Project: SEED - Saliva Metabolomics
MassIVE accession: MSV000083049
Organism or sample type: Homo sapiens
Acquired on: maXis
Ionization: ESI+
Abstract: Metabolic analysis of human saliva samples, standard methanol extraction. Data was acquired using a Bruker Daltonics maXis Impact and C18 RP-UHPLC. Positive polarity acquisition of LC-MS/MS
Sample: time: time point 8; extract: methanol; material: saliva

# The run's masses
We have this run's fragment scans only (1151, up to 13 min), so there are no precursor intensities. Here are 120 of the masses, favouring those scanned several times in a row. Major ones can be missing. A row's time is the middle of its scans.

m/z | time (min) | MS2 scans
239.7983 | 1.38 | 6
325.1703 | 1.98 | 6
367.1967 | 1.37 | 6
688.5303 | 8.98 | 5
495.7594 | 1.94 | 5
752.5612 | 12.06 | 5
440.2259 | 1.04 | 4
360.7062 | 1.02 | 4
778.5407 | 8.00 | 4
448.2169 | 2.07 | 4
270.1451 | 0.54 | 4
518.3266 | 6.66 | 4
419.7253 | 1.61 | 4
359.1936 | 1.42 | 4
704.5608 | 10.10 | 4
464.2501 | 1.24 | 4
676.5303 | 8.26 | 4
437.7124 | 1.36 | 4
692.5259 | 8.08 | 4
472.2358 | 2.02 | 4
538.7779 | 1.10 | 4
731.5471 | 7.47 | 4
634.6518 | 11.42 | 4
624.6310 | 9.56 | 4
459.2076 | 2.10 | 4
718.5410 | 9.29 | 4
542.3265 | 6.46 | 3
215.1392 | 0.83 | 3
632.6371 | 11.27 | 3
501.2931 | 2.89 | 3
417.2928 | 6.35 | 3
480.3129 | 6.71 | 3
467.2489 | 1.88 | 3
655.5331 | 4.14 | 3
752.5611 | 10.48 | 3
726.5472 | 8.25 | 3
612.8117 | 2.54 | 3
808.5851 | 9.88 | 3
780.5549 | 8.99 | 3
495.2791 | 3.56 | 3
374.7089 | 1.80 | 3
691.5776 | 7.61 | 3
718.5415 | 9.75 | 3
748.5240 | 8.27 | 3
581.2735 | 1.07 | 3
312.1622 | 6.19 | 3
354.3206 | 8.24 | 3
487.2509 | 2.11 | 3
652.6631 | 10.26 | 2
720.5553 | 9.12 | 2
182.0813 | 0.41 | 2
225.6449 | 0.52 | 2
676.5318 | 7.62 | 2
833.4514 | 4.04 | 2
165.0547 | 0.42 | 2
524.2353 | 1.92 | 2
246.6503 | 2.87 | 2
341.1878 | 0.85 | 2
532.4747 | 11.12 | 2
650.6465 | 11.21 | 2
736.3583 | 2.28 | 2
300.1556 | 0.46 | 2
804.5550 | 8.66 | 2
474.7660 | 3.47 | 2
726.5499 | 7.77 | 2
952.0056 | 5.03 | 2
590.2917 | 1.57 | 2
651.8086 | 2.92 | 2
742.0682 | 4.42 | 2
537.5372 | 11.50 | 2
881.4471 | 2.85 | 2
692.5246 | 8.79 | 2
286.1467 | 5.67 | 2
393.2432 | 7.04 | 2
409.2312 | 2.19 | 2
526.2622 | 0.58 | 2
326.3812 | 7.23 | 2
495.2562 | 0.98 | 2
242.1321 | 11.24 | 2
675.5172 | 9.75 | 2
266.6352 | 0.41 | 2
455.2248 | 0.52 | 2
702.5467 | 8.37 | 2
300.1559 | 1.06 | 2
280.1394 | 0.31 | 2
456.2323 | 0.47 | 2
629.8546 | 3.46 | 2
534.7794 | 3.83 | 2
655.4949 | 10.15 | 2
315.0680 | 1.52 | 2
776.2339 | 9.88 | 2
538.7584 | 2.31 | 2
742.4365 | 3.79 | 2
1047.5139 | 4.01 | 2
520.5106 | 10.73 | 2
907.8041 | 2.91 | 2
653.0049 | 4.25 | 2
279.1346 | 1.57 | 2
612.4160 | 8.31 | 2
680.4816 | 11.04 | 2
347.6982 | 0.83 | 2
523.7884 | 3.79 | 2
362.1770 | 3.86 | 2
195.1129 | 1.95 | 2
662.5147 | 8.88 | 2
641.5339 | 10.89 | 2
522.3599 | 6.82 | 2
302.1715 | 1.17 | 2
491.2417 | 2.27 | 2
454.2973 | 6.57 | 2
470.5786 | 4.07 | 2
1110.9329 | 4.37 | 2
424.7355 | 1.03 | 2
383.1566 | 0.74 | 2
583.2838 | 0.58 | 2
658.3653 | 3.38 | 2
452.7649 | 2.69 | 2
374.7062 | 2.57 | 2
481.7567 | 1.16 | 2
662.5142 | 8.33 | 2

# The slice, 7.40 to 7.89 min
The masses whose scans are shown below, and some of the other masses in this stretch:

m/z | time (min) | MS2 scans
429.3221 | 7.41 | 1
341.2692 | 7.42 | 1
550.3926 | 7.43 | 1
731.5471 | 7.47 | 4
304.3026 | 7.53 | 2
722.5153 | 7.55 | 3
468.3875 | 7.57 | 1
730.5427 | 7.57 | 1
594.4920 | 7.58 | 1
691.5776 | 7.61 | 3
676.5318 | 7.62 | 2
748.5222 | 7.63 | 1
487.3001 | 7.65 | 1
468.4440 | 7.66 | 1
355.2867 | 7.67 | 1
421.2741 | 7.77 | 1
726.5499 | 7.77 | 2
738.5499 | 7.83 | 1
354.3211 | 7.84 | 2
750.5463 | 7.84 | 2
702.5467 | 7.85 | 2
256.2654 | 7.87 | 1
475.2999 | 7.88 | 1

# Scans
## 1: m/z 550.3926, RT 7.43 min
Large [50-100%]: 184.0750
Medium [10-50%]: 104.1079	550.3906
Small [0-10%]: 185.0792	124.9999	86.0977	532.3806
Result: [M+H]+ of LPC 20:1, C28H56NO7P. A better scan would help confirm this. (p = 0.93).
Fragment ions: m/z 86.0977 C5H12N+; m/z 104.1079 C5H14NO+; m/z 124.9999 C2H6O4P+; m/z 532.3806 C28H55NO6P+ (H2O lost); m/z 550.3906 precursor

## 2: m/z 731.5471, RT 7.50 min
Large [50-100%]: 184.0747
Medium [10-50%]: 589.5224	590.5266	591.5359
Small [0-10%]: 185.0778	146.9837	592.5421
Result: Tentative composition C40H77NO8P+. (p = 0.88) Likely class: Glycerophospholipids. The selected precursor is its M+1 isotope peak.

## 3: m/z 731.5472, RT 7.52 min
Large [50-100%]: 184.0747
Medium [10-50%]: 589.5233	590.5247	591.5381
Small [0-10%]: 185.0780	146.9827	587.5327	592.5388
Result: Composition C40H77NO8P+; not identified further. (p = 0.92) Likely class: Glycerophospholipids. The selected precursor is its M+1 isotope peak.

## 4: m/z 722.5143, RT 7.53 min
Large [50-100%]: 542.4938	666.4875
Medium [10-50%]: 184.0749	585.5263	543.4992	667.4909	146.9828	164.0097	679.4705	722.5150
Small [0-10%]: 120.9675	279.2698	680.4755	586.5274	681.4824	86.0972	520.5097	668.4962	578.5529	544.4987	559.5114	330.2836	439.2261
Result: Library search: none. Ranked ion formulas (unconfirmed): C39H74NNaO7P+, score 0.19. By mass alone: 86.0972 C5H12N+.

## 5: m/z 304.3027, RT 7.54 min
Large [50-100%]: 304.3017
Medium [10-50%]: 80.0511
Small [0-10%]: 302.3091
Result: [M]+ of C21H38N; probably Cetylpyridinium, CCCCCCCCCCCCCCCC[n+]1ccccc1 or a near isomer. (p = 0.83). Likely class: Pyridines and derivatives.
Ranked candidates for C21H38N [M]+: Cetylpyridinium, CCCCCCCCCCCCCCCC[n+]1ccccc1, p=0.47; none of these, p=0.53
Fragment ions: m/z 80.0511 C5H6N+; m/z 304.3017 precursor

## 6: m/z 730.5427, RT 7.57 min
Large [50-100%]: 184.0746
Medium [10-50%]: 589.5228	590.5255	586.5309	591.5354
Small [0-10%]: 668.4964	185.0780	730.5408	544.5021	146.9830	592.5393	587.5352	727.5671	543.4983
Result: Composition C40H77NO8P+; not identified further. (p = 1.00). Likely class: Glycerophospholipids.
Fragment ions: m/z 146.9830 C4H4O4P+; m/z 586.5309 C35H73NO3P+; m/z 589.5228 C38H69O4+; m/z 668.4964 C38H71NO6P+ (C2H6O2 lost); m/z 730.5408 precursor

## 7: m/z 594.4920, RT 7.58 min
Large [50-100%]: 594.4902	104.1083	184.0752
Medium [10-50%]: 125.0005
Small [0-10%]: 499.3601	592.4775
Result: Ion C32H69NO6P+, likely [M+H]+ of C32H68NO6P; structure open. (p = 0.99). Likely class: Glycerophospholipids.
Fragment ions: m/z 104.1083 C5H14NO+; m/z 125.0005 C2H6O4P+; m/z 594.4902 precursor

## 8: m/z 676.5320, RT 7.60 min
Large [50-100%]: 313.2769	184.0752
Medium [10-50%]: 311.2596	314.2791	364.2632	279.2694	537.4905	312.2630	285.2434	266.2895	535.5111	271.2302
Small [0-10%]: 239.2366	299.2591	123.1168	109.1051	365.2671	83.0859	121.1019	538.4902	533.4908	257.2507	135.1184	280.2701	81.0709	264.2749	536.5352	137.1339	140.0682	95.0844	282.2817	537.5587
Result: Composition C37H75NO7P+; not identified further. (p = 1.00). Likely class: Glycerophospholipids.
Fragment ions: m/z 83.0859 C6H11+; m/z 121.1019 C9H13+; m/z 123.1168 C9H15+; m/z 135.1184 C10H15+; m/z 239.2366 C16H31O+; m/z 257.2507 C16H33O2+; m/z 279.2694 C19H35O+; m/z 285.2434 C17H33O3+; m/z 299.2591 C18H35O3+; m/z 311.2596 C19H35O3+; m/z 313.2769 C19H37O3+; m/z 535.5111 C35H67O3+; m/z 537.4905 C34H65O4+

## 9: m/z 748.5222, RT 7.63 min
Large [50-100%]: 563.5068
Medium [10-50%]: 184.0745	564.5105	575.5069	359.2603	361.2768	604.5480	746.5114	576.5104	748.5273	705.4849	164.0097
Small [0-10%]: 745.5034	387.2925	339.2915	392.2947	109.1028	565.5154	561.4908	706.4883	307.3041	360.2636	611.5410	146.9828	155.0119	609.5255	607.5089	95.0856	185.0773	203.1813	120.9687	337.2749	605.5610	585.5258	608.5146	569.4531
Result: Tentative composition C39H75NO10P+. (p = 0.61).
Fragment ions: m/z 95.0856 C7H11+; m/z 109.1028 C8H13+; m/z 120.9687 C2H2O4P+; m/z 164.0097 C4H7NO4P+; m/z 203.1813 C15H23+; m/z 307.3041 C21H39O+; m/z 337.2749 C21H37O3+; m/z 339.2915 C21H39O3+; m/z 359.2603 C23H35O3+; m/z 361.2768 C23H37O3+; m/z 387.2925 C25H39O3+; m/z 561.4908 C36H65O4+; m/z 563.5068 C36H67O4+; m/z 575.5069 C37H67O4+; m/z 607.5089 C34H72O6P+

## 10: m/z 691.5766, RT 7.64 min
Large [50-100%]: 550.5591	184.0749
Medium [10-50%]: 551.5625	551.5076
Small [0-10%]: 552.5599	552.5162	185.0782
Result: Composition C38H80N2O6P+; not identified further. (p = 0.92). Likely class: Organic phosphoric acids and derivatives.
Fragment ions: m/z 550.5591 C36H72NO2+

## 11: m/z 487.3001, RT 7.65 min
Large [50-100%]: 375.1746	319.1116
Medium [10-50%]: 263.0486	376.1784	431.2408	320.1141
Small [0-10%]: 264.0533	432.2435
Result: Tentatively CC(C)(C)c1cc2c(c(C(C)(C)C)c1)OP(=O)(O)Oc1c(cc(C(C)(C)C)cc1C(C)(C)C)C2 (C29H43O4P, [M+H]+). (p = 0.58). Likely class: Organic phosphoric acids and derivatives.
Ranked candidates for C29H43O4P [M+H]+: CC(C)(C)c1cc2c(c(C(C)(C)C)c1)OP(=O)(O)Oc1c(cc(C(C)(C)C)cc1C(C)(C)C)C2, p=0.58; none of these, p=0.42
Fragment ions: m/z 319.1116 C17H20O4P+; m/z 375.1746 C21H28O4P+; m/z 431.2408 C25H36O4P+ (C4H8 lost)

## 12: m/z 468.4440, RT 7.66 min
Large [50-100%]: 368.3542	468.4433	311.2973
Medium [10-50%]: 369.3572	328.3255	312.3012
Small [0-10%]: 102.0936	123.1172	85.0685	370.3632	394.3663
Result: [M+H]+ of C29H57NO3; a weak lead is CCCCCCCCCCCCCCCCCC(=O)OCCN1C(C)(C)CC(O)CC1(C)C or something close to it. (p = 0.63). Likely class: Fatty Acyls.
Fragment ions: m/z 102.0936 C5H12NO+; m/z 123.1172 C9H15+; m/z 311.2973 C20H39O2+; m/z 328.3255 C20H42NO2+; m/z 368.3542 C23H46NO2+; m/z 468.4433 precursor

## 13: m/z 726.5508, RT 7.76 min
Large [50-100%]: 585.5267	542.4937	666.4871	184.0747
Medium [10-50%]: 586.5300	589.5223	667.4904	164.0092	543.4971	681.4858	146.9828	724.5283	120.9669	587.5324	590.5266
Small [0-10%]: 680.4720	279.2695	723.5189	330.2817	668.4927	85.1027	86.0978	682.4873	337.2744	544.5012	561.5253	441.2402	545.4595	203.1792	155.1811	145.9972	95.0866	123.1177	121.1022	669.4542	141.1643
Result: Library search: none. No confident formula. Mass differences fit C2H8NO4P to 585.5267. By mass alone: 86.0978 C5H12N+, 85.1027 C6H13+.

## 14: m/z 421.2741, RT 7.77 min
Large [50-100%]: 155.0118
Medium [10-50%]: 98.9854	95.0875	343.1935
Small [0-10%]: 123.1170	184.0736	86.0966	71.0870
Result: Ion C21H42O6P+, likely [M+H]+ of C21H41O6P; structure open. (p = 0.73).
Fragment ions: m/z 71.0870 C5H11+; m/z 95.0875 C7H11+; m/z 98.9854 H4O4P+; m/z 123.1170 C9H15+

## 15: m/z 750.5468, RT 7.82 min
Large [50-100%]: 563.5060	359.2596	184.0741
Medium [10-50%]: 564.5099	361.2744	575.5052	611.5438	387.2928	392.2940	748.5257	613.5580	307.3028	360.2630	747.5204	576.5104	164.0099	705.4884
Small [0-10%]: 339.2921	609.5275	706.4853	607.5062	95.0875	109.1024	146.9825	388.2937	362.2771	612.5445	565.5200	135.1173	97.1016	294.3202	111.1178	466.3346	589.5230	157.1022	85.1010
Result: Tentative composition C43H77NO7P+. (p = 0.76). Likely class: Glycerophospholipids.
Fragment ions: m/z 85.1010 C6H13+; m/z 95.0875 C7H11+; m/z 97.1016 C7H13+; m/z 109.1024 C8H13+; m/z 111.1178 C8H15+; m/z 135.1173 C10H15+; m/z 157.1022 C12H13+; m/z 164.0099 C4H7NO4P+; m/z 184.0741 C5H15NO4P+; m/z 294.3202 C20H40N+; m/z 307.3028 C21H39O+; m/z 339.2921 C21H39O3+; m/z 359.2596 C23H35O3+; m/z 361.2744 C23H37O3+; m/z 387.2928 C25H39O3+; m/z 466.3346 C23H49NO6P+; m/z 563.5060 C36H67O4+; m/z 565.5200 C36H69O4+; m/z 575.5052 C37H67O4+; m/z 589.5230 C38H69O4+; m/z 609.5275 C41H69O3+; m/z 611.5438 C41H71O3+; m/z 613.5580 C41H73O3+; m/z 705.4884 C41H70O7P+ (C2H7N lost); m/z 706.4853 C40H69NO7P+ (C3H8 lost)

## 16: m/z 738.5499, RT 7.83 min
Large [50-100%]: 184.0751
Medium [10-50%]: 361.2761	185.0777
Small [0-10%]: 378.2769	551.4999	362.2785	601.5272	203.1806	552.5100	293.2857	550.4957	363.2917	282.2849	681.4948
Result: ether phosphatidylcholine; PC O-34:5; C42H76NO7P; [M+H]+.
Fragment ions: m/z 203.1806 C15H23+; m/z 293.2857 C20H37O+; m/z 361.2761 C23H37O3+; m/z 552.5100 C38H66NO+

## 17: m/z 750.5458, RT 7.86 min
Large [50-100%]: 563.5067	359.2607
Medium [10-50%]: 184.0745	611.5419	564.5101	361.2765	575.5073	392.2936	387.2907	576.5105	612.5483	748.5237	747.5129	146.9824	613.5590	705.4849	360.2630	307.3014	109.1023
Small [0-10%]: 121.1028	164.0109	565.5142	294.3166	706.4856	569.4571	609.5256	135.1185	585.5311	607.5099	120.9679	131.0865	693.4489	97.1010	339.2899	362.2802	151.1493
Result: Tentative composition C43H77NO7P+. (p = 0.66). Likely class: Glycerophospholipids.
Fragment ions: m/z 97.1010 C7H13+; m/z 109.1023 C8H13+; m/z 120.9679 C2H2O4P+; m/z 121.1028 C9H13+; m/z 131.0865 C10H11+; m/z 135.1185 C10H15+; m/z 151.1493 C11H19+; m/z 164.0109 C4H7NO4P+; m/z 294.3166 C20H40N+; m/z 307.3014 C21H39O+; m/z 339.2899 C21H39O3+; m/z 359.2607 C23H35O3+; m/z 361.2765 C23H37O3+; m/z 387.2907 C25H39O3+; m/z 563.5067 C36H67O4+; m/z 575.5073 C37H67O4+; m/z 585.5311 C39H69O3+; m/z 609.5256 C41H69O3+; m/z 611.5419 C41H71O3+; m/z 613.5590 C41H73O3+; m/z 705.4849 C41H70O7P+ (C2H7N lost); m/z 706.4856 C40H69NO7P+ (C3H8 lost)

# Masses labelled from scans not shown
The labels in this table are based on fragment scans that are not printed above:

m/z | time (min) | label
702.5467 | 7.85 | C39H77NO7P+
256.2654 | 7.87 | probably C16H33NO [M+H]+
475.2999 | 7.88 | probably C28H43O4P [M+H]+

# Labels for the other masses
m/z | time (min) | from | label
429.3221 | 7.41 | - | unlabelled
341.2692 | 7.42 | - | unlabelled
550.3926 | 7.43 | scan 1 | likely LPC 20:1, C28H56NO7P [M+H]+
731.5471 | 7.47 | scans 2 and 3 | perhaps an isotope peak of C40H77NO8P+
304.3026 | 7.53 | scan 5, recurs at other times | likely Cetylpyridinium or an isomer, C21H38N [M]+, usually a lab contaminant (perhaps background, or a peak's tail)
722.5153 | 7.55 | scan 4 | unlabelled
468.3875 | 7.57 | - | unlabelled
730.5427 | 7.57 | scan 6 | C40H77NO8P+
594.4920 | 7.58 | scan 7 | probably C32H68NO6P [M+H]+
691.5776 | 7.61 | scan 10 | C38H80N2O6P+
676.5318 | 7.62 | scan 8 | C37H75NO7P+
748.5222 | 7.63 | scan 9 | tentatively C39H75NO10P+
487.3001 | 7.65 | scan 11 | tentatively CC(C)(C)c1cc2c(c(C(C)(C)C)c1)OP(=O)(O)Oc1c(cc(C(C)(C)C)cc1C(C)(C)C)C2, C29H43O4P [M+H]+, usually a lab contaminant
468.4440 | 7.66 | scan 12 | tentatively CCCCCCCCCCCCCCCCCC(=O)OCCN1C(C)(C)CC(O)CC1(C)C or an isomer, C29H57NO3 [M+H]+, usually a lab contaminant
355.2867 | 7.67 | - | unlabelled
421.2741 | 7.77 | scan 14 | probably C21H41O6P [M+H]+
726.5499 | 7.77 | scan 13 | unlabelled
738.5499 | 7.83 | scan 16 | PC O-34:5, C42H76NO7P [M+H]+
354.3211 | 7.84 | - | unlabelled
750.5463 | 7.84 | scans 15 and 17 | tentatively C43H77NO7P+